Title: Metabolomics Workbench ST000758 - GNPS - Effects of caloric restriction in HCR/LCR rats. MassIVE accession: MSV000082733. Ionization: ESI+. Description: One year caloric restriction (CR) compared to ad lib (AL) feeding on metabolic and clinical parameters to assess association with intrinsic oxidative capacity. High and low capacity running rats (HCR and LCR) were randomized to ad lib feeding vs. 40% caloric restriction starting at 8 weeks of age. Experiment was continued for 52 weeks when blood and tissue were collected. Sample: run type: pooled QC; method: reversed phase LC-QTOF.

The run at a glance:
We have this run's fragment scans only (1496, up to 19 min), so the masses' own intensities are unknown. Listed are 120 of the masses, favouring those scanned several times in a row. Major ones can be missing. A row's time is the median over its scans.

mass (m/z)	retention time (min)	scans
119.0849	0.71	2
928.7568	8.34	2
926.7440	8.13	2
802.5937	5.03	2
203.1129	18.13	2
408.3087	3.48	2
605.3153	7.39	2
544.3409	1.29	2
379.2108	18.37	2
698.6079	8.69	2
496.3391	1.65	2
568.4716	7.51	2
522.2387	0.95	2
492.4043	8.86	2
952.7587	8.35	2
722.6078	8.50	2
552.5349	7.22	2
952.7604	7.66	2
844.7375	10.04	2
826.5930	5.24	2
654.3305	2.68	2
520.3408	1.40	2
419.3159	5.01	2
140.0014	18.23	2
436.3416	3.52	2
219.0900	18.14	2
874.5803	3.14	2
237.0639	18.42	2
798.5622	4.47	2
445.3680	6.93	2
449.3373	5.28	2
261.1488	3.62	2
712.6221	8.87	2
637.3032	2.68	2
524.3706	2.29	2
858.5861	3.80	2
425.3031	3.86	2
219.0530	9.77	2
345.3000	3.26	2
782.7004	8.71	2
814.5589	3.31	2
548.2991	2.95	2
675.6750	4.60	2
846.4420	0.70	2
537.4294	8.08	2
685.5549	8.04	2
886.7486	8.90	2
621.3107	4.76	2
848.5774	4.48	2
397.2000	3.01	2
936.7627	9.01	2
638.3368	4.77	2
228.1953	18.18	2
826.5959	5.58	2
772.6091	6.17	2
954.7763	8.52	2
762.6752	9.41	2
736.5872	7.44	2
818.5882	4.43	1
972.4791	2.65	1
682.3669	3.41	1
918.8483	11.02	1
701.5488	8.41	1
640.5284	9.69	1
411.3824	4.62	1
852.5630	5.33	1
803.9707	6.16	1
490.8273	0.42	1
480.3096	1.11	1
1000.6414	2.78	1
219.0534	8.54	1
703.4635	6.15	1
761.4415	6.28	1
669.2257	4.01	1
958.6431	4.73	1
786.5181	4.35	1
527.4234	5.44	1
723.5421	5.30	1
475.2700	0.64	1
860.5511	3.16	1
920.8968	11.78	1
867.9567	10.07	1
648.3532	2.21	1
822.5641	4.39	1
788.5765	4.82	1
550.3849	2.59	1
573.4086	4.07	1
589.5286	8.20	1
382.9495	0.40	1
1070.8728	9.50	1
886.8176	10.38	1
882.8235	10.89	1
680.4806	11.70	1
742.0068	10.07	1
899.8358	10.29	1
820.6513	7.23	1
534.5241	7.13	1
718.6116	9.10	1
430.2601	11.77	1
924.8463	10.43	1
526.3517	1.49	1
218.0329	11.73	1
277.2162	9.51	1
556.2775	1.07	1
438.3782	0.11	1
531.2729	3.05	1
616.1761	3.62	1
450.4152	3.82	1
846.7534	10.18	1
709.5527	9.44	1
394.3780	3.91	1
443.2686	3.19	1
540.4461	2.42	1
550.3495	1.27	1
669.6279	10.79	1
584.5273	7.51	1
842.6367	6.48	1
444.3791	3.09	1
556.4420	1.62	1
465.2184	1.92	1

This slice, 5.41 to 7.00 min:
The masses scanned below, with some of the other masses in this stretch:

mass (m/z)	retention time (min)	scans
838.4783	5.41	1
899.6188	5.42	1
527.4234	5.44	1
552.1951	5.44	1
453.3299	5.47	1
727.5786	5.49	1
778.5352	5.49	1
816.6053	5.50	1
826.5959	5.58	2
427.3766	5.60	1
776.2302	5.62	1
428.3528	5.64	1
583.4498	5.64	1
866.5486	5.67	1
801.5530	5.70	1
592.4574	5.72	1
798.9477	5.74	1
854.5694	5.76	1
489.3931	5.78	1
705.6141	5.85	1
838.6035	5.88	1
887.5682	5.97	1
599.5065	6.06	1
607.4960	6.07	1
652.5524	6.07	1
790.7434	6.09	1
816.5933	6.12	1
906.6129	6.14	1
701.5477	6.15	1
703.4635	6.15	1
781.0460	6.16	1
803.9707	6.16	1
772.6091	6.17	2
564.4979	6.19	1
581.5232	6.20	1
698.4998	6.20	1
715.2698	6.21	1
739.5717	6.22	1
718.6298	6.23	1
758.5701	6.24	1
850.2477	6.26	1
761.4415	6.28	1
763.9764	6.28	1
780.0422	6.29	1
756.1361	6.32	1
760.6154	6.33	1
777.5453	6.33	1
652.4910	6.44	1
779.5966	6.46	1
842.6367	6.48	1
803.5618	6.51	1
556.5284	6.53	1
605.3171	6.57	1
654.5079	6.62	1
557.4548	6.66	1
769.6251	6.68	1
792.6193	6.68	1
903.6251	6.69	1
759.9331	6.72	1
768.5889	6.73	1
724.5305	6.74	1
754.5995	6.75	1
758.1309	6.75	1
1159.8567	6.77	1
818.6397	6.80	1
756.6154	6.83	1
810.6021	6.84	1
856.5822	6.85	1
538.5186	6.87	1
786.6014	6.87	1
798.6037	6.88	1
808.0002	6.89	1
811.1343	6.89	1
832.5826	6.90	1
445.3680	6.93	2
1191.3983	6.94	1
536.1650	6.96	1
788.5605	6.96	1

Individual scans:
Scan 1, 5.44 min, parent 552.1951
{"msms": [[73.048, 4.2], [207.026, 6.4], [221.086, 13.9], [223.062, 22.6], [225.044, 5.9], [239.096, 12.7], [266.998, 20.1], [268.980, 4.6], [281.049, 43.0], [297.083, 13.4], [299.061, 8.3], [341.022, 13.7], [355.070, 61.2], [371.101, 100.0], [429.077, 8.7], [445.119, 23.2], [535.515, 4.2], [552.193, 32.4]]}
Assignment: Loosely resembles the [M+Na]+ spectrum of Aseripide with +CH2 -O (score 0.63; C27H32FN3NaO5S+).

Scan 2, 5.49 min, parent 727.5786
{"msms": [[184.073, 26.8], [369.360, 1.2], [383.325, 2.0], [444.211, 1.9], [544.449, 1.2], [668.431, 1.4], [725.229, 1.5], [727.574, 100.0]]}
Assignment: C41H80N2O6P+; most likely C41H79N2O6P as [M+H]+. No structure assigned.
Peak assignments: 727.574 precursor; 544.449 C31H63NO4P+; 383.325 C22H43N2O3+; 184.073 C5H15NO4P+

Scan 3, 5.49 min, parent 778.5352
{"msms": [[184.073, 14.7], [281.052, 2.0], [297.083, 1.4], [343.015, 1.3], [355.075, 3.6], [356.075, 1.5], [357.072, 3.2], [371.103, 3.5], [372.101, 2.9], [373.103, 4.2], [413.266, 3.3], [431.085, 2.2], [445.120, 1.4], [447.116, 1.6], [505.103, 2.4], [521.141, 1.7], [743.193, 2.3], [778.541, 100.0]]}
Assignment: phosphatidylcholine; PC 36:6; C44H76NO8P; [M+H]+.
Peak assignments: 778.541 precursor; 413.266 C19H42O7P+; 371.103 C20H20O5P+; 184.073 C5H15NO4P+

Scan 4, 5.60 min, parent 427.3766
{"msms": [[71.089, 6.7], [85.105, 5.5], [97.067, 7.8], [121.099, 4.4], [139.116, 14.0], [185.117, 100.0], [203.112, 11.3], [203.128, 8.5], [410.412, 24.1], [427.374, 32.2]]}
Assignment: C26H51O4+; most likely C26H50O4 as [M+H]+. No structure assigned. Class: Fatty Acyls.
Peak assignments: 203.128 C10H19O4+; 185.117 C10H17O3+

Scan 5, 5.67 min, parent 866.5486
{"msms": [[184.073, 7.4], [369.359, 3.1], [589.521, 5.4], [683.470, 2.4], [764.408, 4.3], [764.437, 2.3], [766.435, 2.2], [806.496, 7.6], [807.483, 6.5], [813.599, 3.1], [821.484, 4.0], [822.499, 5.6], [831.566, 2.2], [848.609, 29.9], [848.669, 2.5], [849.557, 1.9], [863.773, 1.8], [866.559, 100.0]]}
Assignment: Tentative composition C45H82NNaO11P+. This ion alone may not settle the call.

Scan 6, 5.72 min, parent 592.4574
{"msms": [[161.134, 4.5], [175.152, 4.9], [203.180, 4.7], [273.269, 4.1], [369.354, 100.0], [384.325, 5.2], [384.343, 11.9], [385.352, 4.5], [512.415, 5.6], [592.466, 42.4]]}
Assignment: Formula candidates: C32H66NO6S+, score 0.20.

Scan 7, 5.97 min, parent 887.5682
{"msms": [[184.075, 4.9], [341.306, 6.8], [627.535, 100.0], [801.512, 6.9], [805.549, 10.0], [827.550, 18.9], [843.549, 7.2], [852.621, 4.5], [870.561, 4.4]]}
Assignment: C47H84O13P+; most likely C47H83O13P as [M+H]+. No structure assigned. Class: Glycerophospholipids.
Peak assignments: 627.535 C41H71O4+; 341.306 C21H41O3+

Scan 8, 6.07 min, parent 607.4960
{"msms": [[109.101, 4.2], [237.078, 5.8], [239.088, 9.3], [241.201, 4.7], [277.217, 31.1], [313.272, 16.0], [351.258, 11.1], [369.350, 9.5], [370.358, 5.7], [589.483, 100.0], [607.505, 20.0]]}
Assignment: C37H67O6+; most likely C37H66O6 as [M+H]+. No structure assigned. Class: Glycerolipids.
Peak assignments: 589.483 C37H65O5+; 369.350 C27H45+; 277.217 C18H29O2+; 237.078 C12H13O5+; 109.101 C8H13+

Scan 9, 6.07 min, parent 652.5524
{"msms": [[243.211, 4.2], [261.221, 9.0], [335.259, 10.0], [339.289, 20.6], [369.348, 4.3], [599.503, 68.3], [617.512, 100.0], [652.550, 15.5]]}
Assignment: Tentative composition C39H74NO6+.
Peak assignments: 652.550 precursor; 617.512 C39H69O5+; 599.503 C39H67O4+; 339.289 C21H39O3+; 335.259 C21H35O3+; 261.221 C18H29O+; 243.211 C18H27+

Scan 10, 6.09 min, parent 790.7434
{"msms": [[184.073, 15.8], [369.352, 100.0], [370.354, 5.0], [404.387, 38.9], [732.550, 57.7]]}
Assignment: Tentative composition C54H96NO2+.
Peak assignments: 404.387 C27H50NO+; 369.352 C27H45+

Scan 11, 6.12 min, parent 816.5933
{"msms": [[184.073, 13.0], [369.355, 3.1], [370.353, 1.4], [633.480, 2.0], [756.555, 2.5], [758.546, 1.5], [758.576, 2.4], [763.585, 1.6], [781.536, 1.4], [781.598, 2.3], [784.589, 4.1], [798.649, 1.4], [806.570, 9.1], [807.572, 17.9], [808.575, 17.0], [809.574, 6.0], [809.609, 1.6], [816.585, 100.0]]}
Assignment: ether phosphatidylcholine; PC O-40:8; C48H82NO7P; [M+H]+.
Peak assignments: 816.585 precursor; 758.546 C45H77NO6P+; 633.480 C41H63NO4+•; 184.073 C5H15NO4P+

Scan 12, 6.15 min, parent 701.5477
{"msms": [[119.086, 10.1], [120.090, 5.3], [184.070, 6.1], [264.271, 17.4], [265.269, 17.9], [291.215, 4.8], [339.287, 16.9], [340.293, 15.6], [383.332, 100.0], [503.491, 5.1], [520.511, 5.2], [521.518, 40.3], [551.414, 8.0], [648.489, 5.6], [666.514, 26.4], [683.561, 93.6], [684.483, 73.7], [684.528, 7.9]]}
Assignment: Neutral losses: H2O + NH3 to 666.514. By mass alone: 119.086 C9H11+.

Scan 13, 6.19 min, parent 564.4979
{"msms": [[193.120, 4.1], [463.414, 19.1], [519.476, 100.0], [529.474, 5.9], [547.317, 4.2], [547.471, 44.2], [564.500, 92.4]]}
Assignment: Tentative composition C35H66NO4+.
Peak assignments: 564.500 precursor; 547.471 C35H63O4+; 519.476 C34H63O3+; 463.414 C30H55O3+

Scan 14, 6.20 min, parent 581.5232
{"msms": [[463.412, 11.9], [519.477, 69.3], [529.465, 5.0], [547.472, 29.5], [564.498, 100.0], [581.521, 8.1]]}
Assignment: Formula candidates: C35H69N2O4+, score 0.90. Assuming C35H69N2O4+: fragment formulas: 564.498 C35H66NO4+, 519.477 C34H63O3+. Neutral losses: NH3 to 564.498.

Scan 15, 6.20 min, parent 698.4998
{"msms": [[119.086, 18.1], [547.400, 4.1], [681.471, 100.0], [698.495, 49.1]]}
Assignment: Tentative composition C42H68NO7+.
Peak assignments: 698.495 precursor; 681.471 C42H65O7+; 547.400 C33H55O6+; 119.086 C9H11+
Possible structures for C42H64O7 [M+NH4]+ (probability): CCCCCCCCCCCCCCCCCC(=O)OCC(O)C1OC(c2ccc(C)c(C)c2)OC2COC(c3ccc(C)c(C)c3)OC21: 0.14; none of these: 0.86

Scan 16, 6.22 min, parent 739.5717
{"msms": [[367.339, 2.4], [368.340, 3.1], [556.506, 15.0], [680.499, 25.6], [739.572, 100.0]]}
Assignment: C40H81N2NaO6P+; most likely C40H81N2O6P as [M+Na]+. No structure assigned.
Peak assignments: 739.572 precursor; 680.499 C37H72NNaO6P+; 556.506 C35H67NNaO2+; 367.339 C27H43+

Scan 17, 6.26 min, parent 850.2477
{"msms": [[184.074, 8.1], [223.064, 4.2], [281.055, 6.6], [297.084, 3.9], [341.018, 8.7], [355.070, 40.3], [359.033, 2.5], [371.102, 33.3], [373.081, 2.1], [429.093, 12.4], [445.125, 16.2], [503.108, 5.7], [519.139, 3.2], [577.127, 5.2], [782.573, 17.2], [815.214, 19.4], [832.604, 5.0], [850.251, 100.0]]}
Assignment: Reads as siloxane background ion.

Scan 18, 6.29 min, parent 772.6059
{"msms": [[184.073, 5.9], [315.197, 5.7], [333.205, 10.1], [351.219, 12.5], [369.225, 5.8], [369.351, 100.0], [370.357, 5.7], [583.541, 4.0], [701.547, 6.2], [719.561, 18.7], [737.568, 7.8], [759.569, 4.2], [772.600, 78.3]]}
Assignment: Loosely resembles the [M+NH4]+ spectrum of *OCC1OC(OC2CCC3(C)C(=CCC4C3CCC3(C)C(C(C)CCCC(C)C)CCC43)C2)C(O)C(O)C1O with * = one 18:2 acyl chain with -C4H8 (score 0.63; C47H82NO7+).

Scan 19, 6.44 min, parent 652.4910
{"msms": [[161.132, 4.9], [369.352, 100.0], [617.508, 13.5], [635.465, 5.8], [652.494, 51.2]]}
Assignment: C41H66NO5+; most likely C41H62O5 as [M+NH4]+. No structure assigned. Class: Steroids and steroid derivatives.
Peak assignments: 652.494 precursor; 635.465 C41H63O5+; 369.352 C27H45+; 161.132 C12H17+

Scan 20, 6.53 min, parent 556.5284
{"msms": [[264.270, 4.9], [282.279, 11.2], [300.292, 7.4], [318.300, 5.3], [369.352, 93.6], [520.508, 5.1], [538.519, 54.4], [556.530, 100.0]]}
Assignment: Formula candidates: C34H70NO4+, score 0.95. If right, neutral C34H69NO4, [M+H]+. Assuming C34H70NO4+: peaks explained: 538.519 C34H68NO3+, 520.508 C34H66NO2+, 318.300 C18H40NO3+, 300.292 C18H38NO2+, 282.279 C18H36NO+, 264.270 C18H34N+. Neutral losses: H2O to 538.519.

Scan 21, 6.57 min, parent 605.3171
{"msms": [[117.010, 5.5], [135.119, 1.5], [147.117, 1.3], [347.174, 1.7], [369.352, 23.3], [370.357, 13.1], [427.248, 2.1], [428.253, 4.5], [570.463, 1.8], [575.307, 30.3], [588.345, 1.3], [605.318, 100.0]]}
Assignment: Tentative composition C33H51O6P2+. This spectrum alone may not be enough to confirm it.
Peak assignments: 605.318 precursor; 575.307 C32H49O5P2+; 369.352 C27H45+; 347.174 C13H33O6P2+; 147.117 C11H15+
Possible structures for C33H50O6P2 [M+H]+ (probability): Bis (2,4-di-tert-butylphenyl) pentaerythritol diphosphite, CC(C)(C)c1ccc(OP2OCC3(CO2)COP(Oc2ccc(C(C)(C)C)cc2C(C)(C)C)OC3)c(C(C)(C)C)c1: 0.43; none of these: 0.57

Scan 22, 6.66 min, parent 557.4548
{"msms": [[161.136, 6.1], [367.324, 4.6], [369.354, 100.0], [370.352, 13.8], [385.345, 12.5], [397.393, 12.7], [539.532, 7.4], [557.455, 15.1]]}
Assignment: Tentative composition C36H61O4+. Class: Steroids and steroid derivatives. This scan alone may not settle the call.
Peak assignments: 557.455 precursor; 385.345 C27H45O+; 369.354 C27H45+; 367.324 C23H43O3+

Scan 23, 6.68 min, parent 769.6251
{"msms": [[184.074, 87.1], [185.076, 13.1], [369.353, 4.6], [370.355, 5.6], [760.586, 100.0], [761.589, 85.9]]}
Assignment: Precursor ion composition C44H86N2O6P+; no structure assigned.
Peak assignments: 369.353 C27H45+; 184.074 C5H15NO4P+

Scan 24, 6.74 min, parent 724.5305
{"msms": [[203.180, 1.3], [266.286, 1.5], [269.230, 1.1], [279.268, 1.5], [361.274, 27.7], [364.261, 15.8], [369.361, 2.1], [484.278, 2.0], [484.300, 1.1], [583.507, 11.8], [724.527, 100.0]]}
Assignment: A weak lead: PE O-36:5, C41H74NO7P, [M+H]+.
Peak assignments: 724.527 precursor; 583.507 C39H67O3+; 364.261 C18H39NO4P+; 361.274 C23H37O3+; 279.268 C19H35O+; 266.286 C18H36N+; 203.180 C15H23+

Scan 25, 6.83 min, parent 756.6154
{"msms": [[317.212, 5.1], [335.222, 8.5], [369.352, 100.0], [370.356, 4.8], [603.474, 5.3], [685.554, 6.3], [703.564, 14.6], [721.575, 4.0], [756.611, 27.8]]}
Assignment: [M+NH4]+ of C47H78O6; best candidate, uncertain: CCCCCC(O)C=CC1C(O)CC(O)C1CC(=O)CCCCC(=O)OC1CCC2(C)C(=CCC3C2CCC2(C)C(C(C)CCCC(C)C)CCC32)C1. Class: Steroids and steroid derivatives.
Peak assignments: 756.611 precursor; 721.575 C47H77O5+; 703.564 C47H75O4+; 685.554 C47H73O3+; 369.352 C27H45+; 335.222 C20H31O4+; 317.212 C20H29O3+
Possible structures for C47H78O6 [M+NH4]+ (probability): CCCCCC(O)C=CC1C(O)CC(O)C1CC(=O)CCCCC(=O)OC1CCC2(C)C(=CCC3C2CCC2(C)C(C(C)CCCC(C)C)CCC32)C1: 0.56; CCCCCC(O)C=CC1OC(O)CC(O)C1CC=CCCCC(=O)OC1CCC2(C)C(=CCC3C2CCC2(C)C(C(C)CCCC(C)C)CCC32)C1: 0.25; none of these: 0.19

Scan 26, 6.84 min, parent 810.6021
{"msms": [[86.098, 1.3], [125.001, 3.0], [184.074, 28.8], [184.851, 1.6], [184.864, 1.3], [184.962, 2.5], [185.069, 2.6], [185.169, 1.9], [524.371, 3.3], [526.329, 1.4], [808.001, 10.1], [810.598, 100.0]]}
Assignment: Lipid: PC 38:4 (C46H84NO8P, [M+H]+).
Peak assignments: 810.598 precursor; 526.329 C28H49NO6P+; 524.371 C26H55NO7P+; 184.074 C5H15NO4P+; 125.001 C2H6O4P+

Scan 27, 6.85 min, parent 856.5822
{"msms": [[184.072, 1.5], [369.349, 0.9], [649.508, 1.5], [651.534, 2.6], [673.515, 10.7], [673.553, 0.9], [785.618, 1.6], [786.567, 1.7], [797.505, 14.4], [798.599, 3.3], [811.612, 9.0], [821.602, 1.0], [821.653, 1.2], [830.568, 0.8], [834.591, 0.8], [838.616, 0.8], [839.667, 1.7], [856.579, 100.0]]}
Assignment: Ion formula C48H84NNaO8P+; adduct and structure open.

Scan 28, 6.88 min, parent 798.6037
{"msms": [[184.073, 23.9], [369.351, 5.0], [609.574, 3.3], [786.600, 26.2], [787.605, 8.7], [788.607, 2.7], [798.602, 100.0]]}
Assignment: Ion formula C45H85NO8P+; adduct and structure open. Class: Glycerophospholipids.
Peak assignments: 798.602 precursor; 369.351 C27H45+; 184.073 C5H15NO4P+

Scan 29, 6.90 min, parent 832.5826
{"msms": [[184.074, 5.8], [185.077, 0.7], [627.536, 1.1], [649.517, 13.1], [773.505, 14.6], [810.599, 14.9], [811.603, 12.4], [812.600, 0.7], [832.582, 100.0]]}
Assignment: Appears at about the same time as scan 26, and together they fit one molecule, C46H84NO8P, as [M+H]+ there and [M+Na]+ here. That would make the ion C46H84NNaO8P+.

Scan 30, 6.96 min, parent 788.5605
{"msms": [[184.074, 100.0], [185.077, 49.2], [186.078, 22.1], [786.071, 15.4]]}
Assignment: Level 3: PC O-38:8 | C46H78NO7P | [M+H]+.
Peak assignments: 184.074 C5H15NO4P+

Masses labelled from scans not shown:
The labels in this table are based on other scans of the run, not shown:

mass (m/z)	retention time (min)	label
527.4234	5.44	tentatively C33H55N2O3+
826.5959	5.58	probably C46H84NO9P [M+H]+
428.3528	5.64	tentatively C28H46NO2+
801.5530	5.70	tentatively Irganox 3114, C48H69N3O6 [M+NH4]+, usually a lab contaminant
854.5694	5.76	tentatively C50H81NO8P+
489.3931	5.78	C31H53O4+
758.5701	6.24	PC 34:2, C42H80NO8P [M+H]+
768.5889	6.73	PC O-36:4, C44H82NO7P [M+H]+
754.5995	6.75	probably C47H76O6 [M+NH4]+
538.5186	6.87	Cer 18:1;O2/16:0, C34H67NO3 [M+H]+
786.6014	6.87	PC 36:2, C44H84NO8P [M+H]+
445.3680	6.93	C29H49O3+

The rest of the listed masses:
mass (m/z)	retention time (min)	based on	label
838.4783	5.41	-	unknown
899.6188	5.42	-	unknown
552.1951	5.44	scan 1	unknown
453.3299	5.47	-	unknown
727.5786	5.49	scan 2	probably C41H79N2O6P [M+H]+
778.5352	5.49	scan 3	PC 36:6, C44H76NO8P [M+H]+
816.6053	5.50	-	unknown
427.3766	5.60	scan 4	probably C26H50O4 [M+H]+
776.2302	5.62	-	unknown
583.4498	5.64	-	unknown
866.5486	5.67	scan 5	tentatively C45H82NNaO11P+
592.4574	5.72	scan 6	unknown
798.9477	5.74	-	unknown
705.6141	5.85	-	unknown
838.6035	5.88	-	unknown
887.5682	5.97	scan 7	probably C47H83O13P [M+H]+
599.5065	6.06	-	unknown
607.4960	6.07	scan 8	probably C37H66O6 [M+H]+
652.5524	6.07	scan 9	tentatively C39H74NO6+
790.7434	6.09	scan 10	tentatively C54H96NO2+
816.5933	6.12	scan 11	PC O-40:8, C48H82NO7P [M+H]+
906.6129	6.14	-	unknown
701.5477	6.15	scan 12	unknown
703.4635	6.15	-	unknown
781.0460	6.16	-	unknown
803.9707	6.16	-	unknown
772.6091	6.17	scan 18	unknown
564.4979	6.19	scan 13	tentatively C35H66NO4+
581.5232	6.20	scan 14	unknown
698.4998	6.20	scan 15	tentatively C42H68NO7+
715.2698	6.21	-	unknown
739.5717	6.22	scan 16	probably C40H81N2O6P [M+Na]+
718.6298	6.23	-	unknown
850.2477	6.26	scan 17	probably a siloxane background ion
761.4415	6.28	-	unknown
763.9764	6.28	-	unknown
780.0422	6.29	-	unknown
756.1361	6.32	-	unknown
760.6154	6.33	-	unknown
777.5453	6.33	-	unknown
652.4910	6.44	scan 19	probably C41H62O5 [M+NH4]+
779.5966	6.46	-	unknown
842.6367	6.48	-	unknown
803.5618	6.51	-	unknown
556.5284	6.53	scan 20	unknown
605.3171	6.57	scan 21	tentatively C33H51O6P2+
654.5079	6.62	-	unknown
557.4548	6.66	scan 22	tentatively C36H61O4+
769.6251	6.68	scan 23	C44H86N2O6P+
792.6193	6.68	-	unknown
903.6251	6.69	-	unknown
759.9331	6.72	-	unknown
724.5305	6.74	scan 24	tentatively PE O-36:5, C41H74NO7P [M+H]+
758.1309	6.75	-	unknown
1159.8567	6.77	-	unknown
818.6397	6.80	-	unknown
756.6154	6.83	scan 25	tentatively CCCCCC(O)C=CC1C(O)CC(O)C1CC(=O)CCCCC(=O)OC1CCC2(C)C(=CCC3C2CCC2(C)C(C(C)CCCC(C)C)CCC32)C1, C47H78O6 [M+NH4]+
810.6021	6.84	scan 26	PC 38:4, C46H84NO8P [M+H]+
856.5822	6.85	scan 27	probably C48H84NNaO8P+
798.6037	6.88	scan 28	C45H85NO8P+
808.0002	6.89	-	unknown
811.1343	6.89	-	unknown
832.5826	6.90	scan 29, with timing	probably [M+Na]+ of the molecule that gives 810.6021 (PC 38:4)
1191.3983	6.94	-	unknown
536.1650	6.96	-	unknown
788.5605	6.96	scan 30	PC O-38:8, C46H78NO7P [M+H]+

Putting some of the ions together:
- At 6.84 min, 2 masses probably come from one molecule, PC 38:4 (C46H84NO8P): 810.6021 [M+H]+ and 832.5826 [M+Na]+.